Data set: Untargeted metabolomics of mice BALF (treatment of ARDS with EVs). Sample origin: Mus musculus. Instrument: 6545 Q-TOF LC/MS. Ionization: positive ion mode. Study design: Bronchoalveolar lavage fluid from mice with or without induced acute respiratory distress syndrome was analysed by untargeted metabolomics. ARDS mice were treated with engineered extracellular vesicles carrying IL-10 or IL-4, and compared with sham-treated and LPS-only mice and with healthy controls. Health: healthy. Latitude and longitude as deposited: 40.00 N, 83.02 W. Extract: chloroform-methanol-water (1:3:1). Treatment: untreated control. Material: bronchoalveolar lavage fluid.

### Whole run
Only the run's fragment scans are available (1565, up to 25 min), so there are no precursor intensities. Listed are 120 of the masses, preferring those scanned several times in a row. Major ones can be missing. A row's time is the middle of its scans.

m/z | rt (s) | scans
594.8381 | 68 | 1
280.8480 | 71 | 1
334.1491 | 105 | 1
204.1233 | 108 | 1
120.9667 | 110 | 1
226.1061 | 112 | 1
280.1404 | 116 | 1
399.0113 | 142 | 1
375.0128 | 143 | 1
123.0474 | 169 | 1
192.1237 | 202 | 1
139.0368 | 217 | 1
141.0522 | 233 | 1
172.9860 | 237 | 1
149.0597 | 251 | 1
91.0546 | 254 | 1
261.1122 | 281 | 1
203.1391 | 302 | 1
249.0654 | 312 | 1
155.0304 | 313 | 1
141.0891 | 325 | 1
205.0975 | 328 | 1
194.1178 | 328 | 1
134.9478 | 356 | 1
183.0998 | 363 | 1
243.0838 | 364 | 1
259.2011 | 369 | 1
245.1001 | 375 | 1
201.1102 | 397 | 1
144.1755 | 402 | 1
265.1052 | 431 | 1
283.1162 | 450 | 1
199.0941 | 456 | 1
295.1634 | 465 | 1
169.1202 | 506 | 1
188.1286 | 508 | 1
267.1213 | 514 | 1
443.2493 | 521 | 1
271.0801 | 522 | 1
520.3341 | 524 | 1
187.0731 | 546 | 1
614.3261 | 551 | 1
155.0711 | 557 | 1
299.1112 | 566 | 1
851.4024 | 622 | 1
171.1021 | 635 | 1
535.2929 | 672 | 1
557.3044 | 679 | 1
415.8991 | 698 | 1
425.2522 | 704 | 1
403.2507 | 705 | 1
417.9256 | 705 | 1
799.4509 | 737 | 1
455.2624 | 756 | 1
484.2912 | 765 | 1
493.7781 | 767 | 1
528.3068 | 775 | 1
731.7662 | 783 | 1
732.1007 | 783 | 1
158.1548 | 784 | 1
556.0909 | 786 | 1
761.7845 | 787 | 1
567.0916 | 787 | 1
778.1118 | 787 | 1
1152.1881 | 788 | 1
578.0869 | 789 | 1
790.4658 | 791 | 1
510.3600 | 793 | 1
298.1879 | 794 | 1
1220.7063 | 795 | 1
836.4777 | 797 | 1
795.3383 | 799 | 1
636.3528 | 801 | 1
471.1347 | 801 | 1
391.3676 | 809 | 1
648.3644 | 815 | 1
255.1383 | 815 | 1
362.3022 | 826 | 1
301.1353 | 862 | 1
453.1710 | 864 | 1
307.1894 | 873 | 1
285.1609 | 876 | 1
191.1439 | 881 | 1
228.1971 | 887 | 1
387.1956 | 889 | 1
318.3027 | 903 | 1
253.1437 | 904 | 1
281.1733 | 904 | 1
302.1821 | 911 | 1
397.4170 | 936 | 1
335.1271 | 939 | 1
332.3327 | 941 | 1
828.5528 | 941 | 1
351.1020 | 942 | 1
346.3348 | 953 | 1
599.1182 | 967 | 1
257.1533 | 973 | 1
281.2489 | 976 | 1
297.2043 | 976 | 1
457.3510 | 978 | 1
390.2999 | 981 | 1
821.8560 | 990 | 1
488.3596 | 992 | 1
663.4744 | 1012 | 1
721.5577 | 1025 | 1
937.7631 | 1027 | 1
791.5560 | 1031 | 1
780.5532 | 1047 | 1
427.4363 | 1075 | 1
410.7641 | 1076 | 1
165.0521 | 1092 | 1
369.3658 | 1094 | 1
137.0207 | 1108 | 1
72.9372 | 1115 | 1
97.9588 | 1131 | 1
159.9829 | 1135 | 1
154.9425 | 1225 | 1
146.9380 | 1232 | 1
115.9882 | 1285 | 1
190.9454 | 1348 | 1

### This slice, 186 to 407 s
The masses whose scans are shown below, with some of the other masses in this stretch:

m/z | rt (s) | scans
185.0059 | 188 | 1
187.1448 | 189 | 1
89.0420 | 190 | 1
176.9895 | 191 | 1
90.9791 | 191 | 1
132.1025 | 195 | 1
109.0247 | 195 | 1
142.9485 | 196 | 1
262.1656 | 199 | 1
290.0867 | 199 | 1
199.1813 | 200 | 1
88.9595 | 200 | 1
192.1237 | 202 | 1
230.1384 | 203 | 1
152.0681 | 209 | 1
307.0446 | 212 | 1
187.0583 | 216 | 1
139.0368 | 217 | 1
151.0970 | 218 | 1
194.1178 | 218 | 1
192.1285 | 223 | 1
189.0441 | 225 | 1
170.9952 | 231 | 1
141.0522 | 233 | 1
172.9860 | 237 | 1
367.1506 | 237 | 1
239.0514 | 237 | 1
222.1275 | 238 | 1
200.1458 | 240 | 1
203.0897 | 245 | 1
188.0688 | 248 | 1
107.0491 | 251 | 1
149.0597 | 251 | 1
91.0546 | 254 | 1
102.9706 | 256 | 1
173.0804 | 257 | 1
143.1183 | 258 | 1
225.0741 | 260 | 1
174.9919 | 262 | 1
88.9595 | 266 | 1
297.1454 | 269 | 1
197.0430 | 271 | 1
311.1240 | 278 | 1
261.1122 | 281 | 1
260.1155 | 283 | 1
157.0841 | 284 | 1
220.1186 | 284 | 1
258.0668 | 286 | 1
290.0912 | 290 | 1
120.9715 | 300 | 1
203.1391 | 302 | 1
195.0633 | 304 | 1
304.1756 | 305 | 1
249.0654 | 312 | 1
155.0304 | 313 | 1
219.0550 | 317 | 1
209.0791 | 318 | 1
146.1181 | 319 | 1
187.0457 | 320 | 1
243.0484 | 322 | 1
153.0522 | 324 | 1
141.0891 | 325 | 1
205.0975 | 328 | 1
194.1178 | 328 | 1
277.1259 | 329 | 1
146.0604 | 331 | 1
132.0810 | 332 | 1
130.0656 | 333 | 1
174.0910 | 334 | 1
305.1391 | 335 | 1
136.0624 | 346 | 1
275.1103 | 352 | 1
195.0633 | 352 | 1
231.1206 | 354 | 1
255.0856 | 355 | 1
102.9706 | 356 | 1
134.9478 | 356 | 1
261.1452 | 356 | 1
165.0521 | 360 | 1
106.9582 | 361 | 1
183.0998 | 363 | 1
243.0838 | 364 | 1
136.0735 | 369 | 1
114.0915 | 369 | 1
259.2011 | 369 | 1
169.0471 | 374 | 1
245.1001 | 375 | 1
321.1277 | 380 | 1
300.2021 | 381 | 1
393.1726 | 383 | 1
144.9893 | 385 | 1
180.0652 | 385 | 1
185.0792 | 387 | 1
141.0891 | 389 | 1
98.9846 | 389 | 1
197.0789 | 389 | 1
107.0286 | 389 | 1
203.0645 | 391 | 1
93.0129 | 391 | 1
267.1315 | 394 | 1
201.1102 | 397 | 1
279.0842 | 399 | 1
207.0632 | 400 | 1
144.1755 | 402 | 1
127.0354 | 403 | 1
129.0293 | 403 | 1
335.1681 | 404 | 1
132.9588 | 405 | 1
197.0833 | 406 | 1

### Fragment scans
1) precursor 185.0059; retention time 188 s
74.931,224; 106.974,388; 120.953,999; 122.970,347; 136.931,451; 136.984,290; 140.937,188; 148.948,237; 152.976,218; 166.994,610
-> Reads as inorganic or metal-containing ion. This scan alone may not settle the call. (p = 0.77)

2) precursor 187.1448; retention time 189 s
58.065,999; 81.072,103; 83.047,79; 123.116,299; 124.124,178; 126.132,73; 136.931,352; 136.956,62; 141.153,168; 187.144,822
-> Best ion formula, uncertain: C9H19N2O2+. This spectrum alone may not be enough to confirm it.

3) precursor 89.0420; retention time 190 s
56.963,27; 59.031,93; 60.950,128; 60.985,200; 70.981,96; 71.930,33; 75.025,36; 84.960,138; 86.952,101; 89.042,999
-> Best ion formula, uncertain: C4H9S+.

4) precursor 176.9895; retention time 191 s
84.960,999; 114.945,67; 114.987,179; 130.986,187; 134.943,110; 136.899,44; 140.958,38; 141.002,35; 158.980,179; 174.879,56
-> Reads as inorganic or metal-containing ion. (p = 0.80)

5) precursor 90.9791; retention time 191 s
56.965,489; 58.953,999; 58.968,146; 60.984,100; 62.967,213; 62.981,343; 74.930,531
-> Reads as salt cluster ion. (p = 0.80)

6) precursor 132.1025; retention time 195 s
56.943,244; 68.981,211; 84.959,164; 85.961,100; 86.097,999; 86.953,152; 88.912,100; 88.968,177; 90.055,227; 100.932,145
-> Likely formula C6H13NO2 ([M+H]+, ion C6H14NO2+).

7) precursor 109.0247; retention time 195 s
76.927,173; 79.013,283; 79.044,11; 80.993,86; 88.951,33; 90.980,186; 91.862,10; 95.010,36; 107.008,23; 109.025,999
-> Mass differences fit C2H4 to 80.993, CH2O to 79.013. No confident formula. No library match.

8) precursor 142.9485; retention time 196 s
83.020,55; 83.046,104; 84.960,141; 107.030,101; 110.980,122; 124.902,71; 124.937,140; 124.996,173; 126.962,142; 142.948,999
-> Reads as inorganic or metal-containing ion. This scan alone may not settle the call. (p = 0.72)

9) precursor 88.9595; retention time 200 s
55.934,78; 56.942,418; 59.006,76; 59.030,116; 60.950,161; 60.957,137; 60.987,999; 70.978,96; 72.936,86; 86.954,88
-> Reads as inorganic or metal-containing ion. (p = 0.80)

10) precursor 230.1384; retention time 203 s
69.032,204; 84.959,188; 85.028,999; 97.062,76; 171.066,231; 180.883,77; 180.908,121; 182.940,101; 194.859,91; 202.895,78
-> Ion formula C11H20NO4+; adduct and structure open. This scan alone may not settle the call. (p = 0.98).
Fragment ions: 171.066 C8H11O4+ (loss of C3H9N); 85.028 C4H5O2+

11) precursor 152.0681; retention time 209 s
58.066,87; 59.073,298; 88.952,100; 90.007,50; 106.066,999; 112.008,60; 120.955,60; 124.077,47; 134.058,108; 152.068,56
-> No confident formula. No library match.

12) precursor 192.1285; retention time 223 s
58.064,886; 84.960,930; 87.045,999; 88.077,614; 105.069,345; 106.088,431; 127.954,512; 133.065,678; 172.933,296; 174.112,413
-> No confident formula. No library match.

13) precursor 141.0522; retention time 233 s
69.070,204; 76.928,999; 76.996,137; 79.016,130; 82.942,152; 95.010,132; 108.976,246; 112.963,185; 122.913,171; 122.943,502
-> Mass differences fit C2H6O to 95.010. No confident formula. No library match.

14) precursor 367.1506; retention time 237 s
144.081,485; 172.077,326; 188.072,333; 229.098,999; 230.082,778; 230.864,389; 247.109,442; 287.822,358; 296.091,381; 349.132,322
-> Likely formula C17H22N2O7 ([M+H]+, ion C17H23N2O7+). (p = 0.78).
Fragment ions: 296.091 C17H14NO4+; 247.109 C13H15N2O3+; 230.082 C13H12NO3+; 229.098 C13H13N2O2+; 188.072 C11H10NO2+; 172.077 C11H10NO+; 144.081 C10H10N+
Ranked candidates for C17H22N2O7 [M+H]+: Tryptophan 2-C-mannoside, NC(Cc1c(C2OC(CO)C(O)C(O)C2O)[nH]c2ccccc12)C(=O)O: 45%; 1-beta-D-Glucopyranosyl-L-tryptophan, NC(Cc1cn(C2OC(CO)C(O)C(O)C2O)c2ccccc12)C(=O)O: 6%; none of these: 49%

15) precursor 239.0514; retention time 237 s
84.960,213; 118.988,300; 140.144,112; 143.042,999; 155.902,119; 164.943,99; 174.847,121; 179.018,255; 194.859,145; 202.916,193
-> No confident formula. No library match.

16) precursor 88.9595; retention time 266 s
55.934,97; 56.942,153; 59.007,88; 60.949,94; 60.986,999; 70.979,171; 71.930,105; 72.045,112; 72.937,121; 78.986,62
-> Reads as inorganic or metal-containing ion. (p = 0.80)

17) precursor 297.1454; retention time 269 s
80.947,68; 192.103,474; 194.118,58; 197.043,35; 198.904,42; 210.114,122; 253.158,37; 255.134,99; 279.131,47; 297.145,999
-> Likely formula C14H20N2O5 ([M+H]+, ion C14H21N2O5+). (p = 0.82).
Fragment ions: 297.145 C14H21N2O5+ precursor; 255.134 C12H19N2O4+ (loss of C2H2O); 210.114 C11H16NO3+ (loss of C3H5NO2); 194.118 C11H16NO2+; 192.103 C11H14NO2+
Ranked candidates for C14H20N2O5 [M+H]+: CC(=O)NC(CCCCn1cc(O)c(=O)cc1C)C(=O)O (in silico): 10%; CC(=O)NC(CCCCn1ccc(=O)c(O)c1C)C(=O)O (in silico): 5%; CC(=O)NC(CCCCNCC(=O)c1ccco1)C(=O)O (in silico): 3%; none of these: 82%

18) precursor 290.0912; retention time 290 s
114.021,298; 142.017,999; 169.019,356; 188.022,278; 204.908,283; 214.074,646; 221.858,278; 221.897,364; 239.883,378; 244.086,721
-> Mass differences fit CH2O2 to 244.086. No confident formula. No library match.

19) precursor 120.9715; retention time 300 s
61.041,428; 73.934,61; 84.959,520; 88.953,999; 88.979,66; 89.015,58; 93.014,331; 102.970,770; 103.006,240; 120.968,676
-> Reads as inorganic or metal-containing ion. (p = 0.80)

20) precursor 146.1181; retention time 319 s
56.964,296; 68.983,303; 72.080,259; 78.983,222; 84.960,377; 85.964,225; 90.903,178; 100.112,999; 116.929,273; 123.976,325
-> Ion formula C7H16NO2+; adduct and structure open. Some main peaks are unassigned, so the spectrum may be mixed.

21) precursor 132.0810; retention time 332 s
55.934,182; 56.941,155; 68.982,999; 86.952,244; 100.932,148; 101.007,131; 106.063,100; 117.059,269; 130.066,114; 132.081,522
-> Ion formula C9H10N+; adduct and structure open. Some main peaks are unassigned, so the spectrum may be mixed.

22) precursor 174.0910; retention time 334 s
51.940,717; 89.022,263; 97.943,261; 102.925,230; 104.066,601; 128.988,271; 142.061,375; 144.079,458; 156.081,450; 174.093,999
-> Best ion formula, uncertain: C11H12NO+. This scan alone may not settle the call. Some main peaks are unassigned, so the spectrum may be mixed.

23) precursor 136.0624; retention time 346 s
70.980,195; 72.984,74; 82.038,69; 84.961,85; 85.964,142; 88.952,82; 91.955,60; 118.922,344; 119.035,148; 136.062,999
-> Best ion formula, uncertain: C5H6N5+.

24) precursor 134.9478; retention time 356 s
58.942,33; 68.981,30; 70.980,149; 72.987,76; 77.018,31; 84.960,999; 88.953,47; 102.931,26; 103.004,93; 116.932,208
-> Reads as inorganic or metal-containing ion. (p = 0.80)

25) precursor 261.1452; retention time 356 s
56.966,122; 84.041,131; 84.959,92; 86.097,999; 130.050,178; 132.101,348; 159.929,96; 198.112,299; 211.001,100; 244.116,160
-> [M+H]+ of C11H20N2O5; a weak lead is gamma-Glutamylleucine, CC(C)CC(NC(=O)CCC(N)C(=O)O)C(=O)O or something close to it. (p = 0.58).
Fragment ions: 198.112 C10H16NO3+ (loss of CH5NO2); 132.101 C6H14NO2+; 130.050 C5H8NO3+; 86.097 C5H12N+
Ranked candidates for C11H20N2O5 [M+H]+: gamma-Glutamylleucine, CC(C)CC(NC(=O)CCC(N)C(=O)O)C(=O)O: 34%; gamma-Glu-Ile, CCC(C)C(NC(=O)CCC(N)C(=O)O)C(=O)O: 30%; 2-[[(4S)-4-amino-4-carboxybutanoyl]amino]hexanoic acid, CCCCC(NC(=O)CCC(N)C(=O)O)C(=O)O: 4%; none of these: 32%

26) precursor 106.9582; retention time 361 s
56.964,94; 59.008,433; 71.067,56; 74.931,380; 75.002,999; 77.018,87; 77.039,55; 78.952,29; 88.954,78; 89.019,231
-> Mass differences fit CH4O to 74.931. No confident formula. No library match.

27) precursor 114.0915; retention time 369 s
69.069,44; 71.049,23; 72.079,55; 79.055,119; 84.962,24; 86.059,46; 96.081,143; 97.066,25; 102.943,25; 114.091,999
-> Likely Caprolactam, OC1=NCCCCC1 (C6H11NO, [M+H]+). (p = 0.89).
Fragment ions: 114.091 C6H12NO+ precursor; 97.066 C6H9O+ (loss of NH3); 96.081 C6H10N+ (loss of H2O); 86.059 C4H8NO+ (loss of C2H4); 79.055 C6H7+ (loss of H2O + NH3); 71.049 C4H7O+ (loss of C2H5N); 69.069 C5H9+ (loss of CH3NO)
Ranked candidates for C6H11NO [M+H]+: Caprolactam, OC1=NCCCCC1: 89%; none of these: 11%

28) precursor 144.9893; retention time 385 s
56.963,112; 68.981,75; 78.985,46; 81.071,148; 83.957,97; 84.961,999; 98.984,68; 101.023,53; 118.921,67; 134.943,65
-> Reads as inorganic or metal-containing ion. This scan alone may not settle the call. (p = 0.67)

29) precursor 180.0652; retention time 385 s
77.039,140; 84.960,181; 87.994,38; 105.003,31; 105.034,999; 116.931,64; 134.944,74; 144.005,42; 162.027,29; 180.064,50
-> Best ion formula, uncertain: C9H10NO3+. This scan alone may not settle the call. (p = 0.90).
Fragment ions: 180.064 C9H10NO3+ precursor; 105.034 C7H5O+ (loss of C2H5NO2); 77.039 C6H5+

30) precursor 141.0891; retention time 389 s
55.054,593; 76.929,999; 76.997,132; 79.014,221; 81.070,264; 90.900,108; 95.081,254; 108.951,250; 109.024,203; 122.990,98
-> No confident formula. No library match.

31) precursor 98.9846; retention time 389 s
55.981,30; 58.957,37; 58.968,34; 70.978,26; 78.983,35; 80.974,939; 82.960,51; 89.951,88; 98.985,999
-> Reads as inorganic or metal-containing ion. This scan alone may not settle the call. (p = 0.78)

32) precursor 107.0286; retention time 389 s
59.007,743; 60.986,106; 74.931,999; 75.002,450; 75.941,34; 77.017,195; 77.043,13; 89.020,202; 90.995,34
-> Mass differences fit CH2O to 77.017, CH4O to 75.002, C2H6O to 60.986. No confident formula. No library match.

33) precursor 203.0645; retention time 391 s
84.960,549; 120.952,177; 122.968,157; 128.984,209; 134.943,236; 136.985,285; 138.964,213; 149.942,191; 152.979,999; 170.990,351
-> Reads as calcium adduct ion (CaC5H15N4S+). (p = 0.53)

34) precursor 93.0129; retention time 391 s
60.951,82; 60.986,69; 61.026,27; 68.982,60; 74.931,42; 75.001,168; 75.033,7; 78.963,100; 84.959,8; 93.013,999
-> Mass differences fit H2O to 75.001, CH4O to 60.986. No confident formula. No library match.

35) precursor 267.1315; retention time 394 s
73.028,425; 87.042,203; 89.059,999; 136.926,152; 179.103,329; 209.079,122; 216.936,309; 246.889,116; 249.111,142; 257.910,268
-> No confident formula. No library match.

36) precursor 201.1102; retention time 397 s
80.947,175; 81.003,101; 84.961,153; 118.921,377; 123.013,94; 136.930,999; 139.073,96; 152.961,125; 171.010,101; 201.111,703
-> Reads as inorganic or metal-containing ion. (p = 0.80)

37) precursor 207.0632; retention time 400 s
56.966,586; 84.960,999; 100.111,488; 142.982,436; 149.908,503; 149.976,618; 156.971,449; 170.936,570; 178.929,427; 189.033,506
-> Best ion formula, uncertain: C9H12NaO4+. This spectrum alone may not be enough to confirm it. Some main peaks are unassigned, so the spectrum may be mixed.

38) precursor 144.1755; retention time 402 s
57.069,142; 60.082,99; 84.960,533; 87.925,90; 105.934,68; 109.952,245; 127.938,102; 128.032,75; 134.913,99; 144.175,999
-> Best ion formula, uncertain: C9H22N+.

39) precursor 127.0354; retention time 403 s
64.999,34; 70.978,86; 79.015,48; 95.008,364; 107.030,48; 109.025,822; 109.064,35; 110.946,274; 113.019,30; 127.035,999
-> Reads as magnesium adduct ion (MgC3H7N2O2+). This scan alone may not settle the call. (p = 0.53)

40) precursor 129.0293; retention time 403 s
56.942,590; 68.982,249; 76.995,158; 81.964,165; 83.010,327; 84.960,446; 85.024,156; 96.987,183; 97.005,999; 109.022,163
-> Reads as inorganic or metal-containing ion. This scan alone may not settle the call. (p = 0.67)

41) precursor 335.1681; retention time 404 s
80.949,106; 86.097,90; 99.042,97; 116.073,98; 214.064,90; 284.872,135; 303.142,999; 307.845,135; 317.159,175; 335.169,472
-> Mass differences fit CH4O to 303.142. No confident formula. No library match.

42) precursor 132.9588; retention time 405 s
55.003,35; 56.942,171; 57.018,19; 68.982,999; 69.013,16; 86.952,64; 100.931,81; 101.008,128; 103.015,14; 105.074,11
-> Reads as inorganic or metal-containing ion. (p = 0.80)

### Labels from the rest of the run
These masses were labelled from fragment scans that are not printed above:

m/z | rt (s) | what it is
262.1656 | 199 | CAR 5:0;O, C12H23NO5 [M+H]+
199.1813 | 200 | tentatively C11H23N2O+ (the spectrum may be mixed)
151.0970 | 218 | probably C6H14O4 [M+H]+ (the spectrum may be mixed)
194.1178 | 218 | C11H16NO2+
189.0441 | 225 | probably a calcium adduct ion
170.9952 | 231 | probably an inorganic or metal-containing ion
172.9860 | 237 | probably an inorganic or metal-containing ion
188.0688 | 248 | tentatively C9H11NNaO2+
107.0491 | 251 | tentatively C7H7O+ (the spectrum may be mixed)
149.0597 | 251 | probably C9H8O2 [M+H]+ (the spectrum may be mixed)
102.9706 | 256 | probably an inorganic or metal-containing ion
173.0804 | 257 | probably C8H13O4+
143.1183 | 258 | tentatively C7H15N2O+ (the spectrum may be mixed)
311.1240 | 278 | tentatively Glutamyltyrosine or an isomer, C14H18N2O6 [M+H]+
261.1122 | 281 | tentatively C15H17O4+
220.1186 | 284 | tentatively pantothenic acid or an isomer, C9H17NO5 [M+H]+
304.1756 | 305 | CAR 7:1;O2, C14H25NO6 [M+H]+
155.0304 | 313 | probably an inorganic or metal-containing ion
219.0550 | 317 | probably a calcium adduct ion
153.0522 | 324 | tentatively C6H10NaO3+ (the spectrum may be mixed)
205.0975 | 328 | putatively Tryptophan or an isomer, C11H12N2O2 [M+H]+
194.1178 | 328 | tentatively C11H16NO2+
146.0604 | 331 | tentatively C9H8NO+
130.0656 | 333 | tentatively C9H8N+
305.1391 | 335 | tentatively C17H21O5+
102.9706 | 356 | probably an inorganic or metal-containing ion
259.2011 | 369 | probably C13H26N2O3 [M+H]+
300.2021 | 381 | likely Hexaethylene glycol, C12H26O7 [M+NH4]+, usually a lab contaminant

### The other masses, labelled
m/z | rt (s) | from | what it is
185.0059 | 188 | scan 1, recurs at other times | probably an inorganic or metal-containing ion (perhaps background, or a peak's tail)
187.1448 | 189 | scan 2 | tentatively C9H19N2O2+
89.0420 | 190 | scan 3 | tentatively C4H9S+
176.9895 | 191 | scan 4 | probably an inorganic or metal-containing ion
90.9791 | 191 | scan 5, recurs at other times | probably a salt cluster ion (perhaps background, or a peak's tail)
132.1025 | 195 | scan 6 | probably C6H13NO2 [M+H]+
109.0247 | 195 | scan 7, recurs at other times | unknown (perhaps background, or a peak's tail)
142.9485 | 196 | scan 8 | probably an inorganic or metal-containing ion
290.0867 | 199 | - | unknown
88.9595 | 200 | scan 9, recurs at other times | probably an inorganic or metal-containing ion (perhaps background, or a peak's tail)
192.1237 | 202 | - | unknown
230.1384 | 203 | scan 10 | probably C11H20NO4+
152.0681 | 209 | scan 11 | unknown
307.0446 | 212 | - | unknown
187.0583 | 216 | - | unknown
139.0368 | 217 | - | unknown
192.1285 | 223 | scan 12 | unknown
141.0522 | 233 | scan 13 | unknown
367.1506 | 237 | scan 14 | probably C17H22N2O7 [M+H]+
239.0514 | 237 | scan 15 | unknown
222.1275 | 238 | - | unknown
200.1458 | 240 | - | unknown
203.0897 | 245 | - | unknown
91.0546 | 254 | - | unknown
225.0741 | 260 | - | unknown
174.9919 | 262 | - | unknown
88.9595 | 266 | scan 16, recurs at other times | probably an inorganic or metal-containing ion (perhaps background, or a peak's tail)
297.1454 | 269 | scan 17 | probably C14H20N2O5 [M+H]+
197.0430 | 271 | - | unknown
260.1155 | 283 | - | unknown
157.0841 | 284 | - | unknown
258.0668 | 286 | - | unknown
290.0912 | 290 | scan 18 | unknown
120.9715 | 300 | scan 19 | probably an inorganic or metal-containing ion
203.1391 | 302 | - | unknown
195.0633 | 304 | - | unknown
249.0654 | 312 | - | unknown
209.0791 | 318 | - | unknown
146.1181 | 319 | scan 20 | probably C7H16NO2+ (the spectrum may be mixed)
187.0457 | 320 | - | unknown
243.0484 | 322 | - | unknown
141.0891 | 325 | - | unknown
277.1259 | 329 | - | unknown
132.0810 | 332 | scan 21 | probably C9H10N+ (the spectrum may be mixed)
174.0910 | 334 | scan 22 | tentatively C11H12NO+ (the spectrum may be mixed)
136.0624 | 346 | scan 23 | tentatively C5H6N5+
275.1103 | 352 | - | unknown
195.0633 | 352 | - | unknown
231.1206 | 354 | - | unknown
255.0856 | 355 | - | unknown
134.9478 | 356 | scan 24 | probably an inorganic or metal-containing ion
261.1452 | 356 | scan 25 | tentatively gamma-Glutamylleucine or an isomer, C11H20N2O5 [M+H]+
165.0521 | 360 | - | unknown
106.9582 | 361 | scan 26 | unknown
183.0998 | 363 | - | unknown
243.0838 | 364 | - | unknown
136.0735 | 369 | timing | probably [M+Na]+ of the molecule that gives 114.0915 (likely Caprolactam), usually a lab contaminant
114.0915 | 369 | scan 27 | likely Caprolactam, C6H11NO [M+H]+, usually a lab contaminant
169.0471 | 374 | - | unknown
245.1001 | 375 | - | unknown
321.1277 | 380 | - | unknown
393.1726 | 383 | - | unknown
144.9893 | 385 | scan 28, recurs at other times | probably an inorganic or metal-containing ion (perhaps background, or a peak's tail)
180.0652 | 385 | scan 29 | tentatively C9H10NO3+
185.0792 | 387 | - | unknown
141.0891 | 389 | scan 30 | unknown
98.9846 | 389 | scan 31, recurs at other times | probably an inorganic or metal-containing ion (perhaps background, or a peak's tail)
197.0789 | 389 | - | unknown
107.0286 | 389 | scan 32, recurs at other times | unknown (perhaps background, or a peak's tail)
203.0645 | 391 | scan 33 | probably a calcium adduct ion
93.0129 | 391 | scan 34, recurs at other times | unknown (perhaps background, or a peak's tail)
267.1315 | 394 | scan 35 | unknown
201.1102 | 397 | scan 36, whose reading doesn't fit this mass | unknown
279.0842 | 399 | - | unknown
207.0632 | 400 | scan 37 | tentatively C9H12NaO4+ (the spectrum may be mixed)
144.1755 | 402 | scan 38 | tentatively C9H22N+
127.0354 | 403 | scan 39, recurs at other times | probably a magnesium adduct ion (perhaps background, or a peak's tail)
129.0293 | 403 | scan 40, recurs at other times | probably an inorganic or metal-containing ion (perhaps background, or a peak's tail)
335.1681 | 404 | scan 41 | unknown
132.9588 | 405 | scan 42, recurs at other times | probably an inorganic or metal-containing ion (perhaps background, or a peak's tail)
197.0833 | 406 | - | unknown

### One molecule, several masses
- At 369 s, 2 masses probably come from one molecule, likely Caprolactam (C6H11NO), usually a lab contaminant: 114.0915 [M+H]+ and 136.0735 [M+Na]+.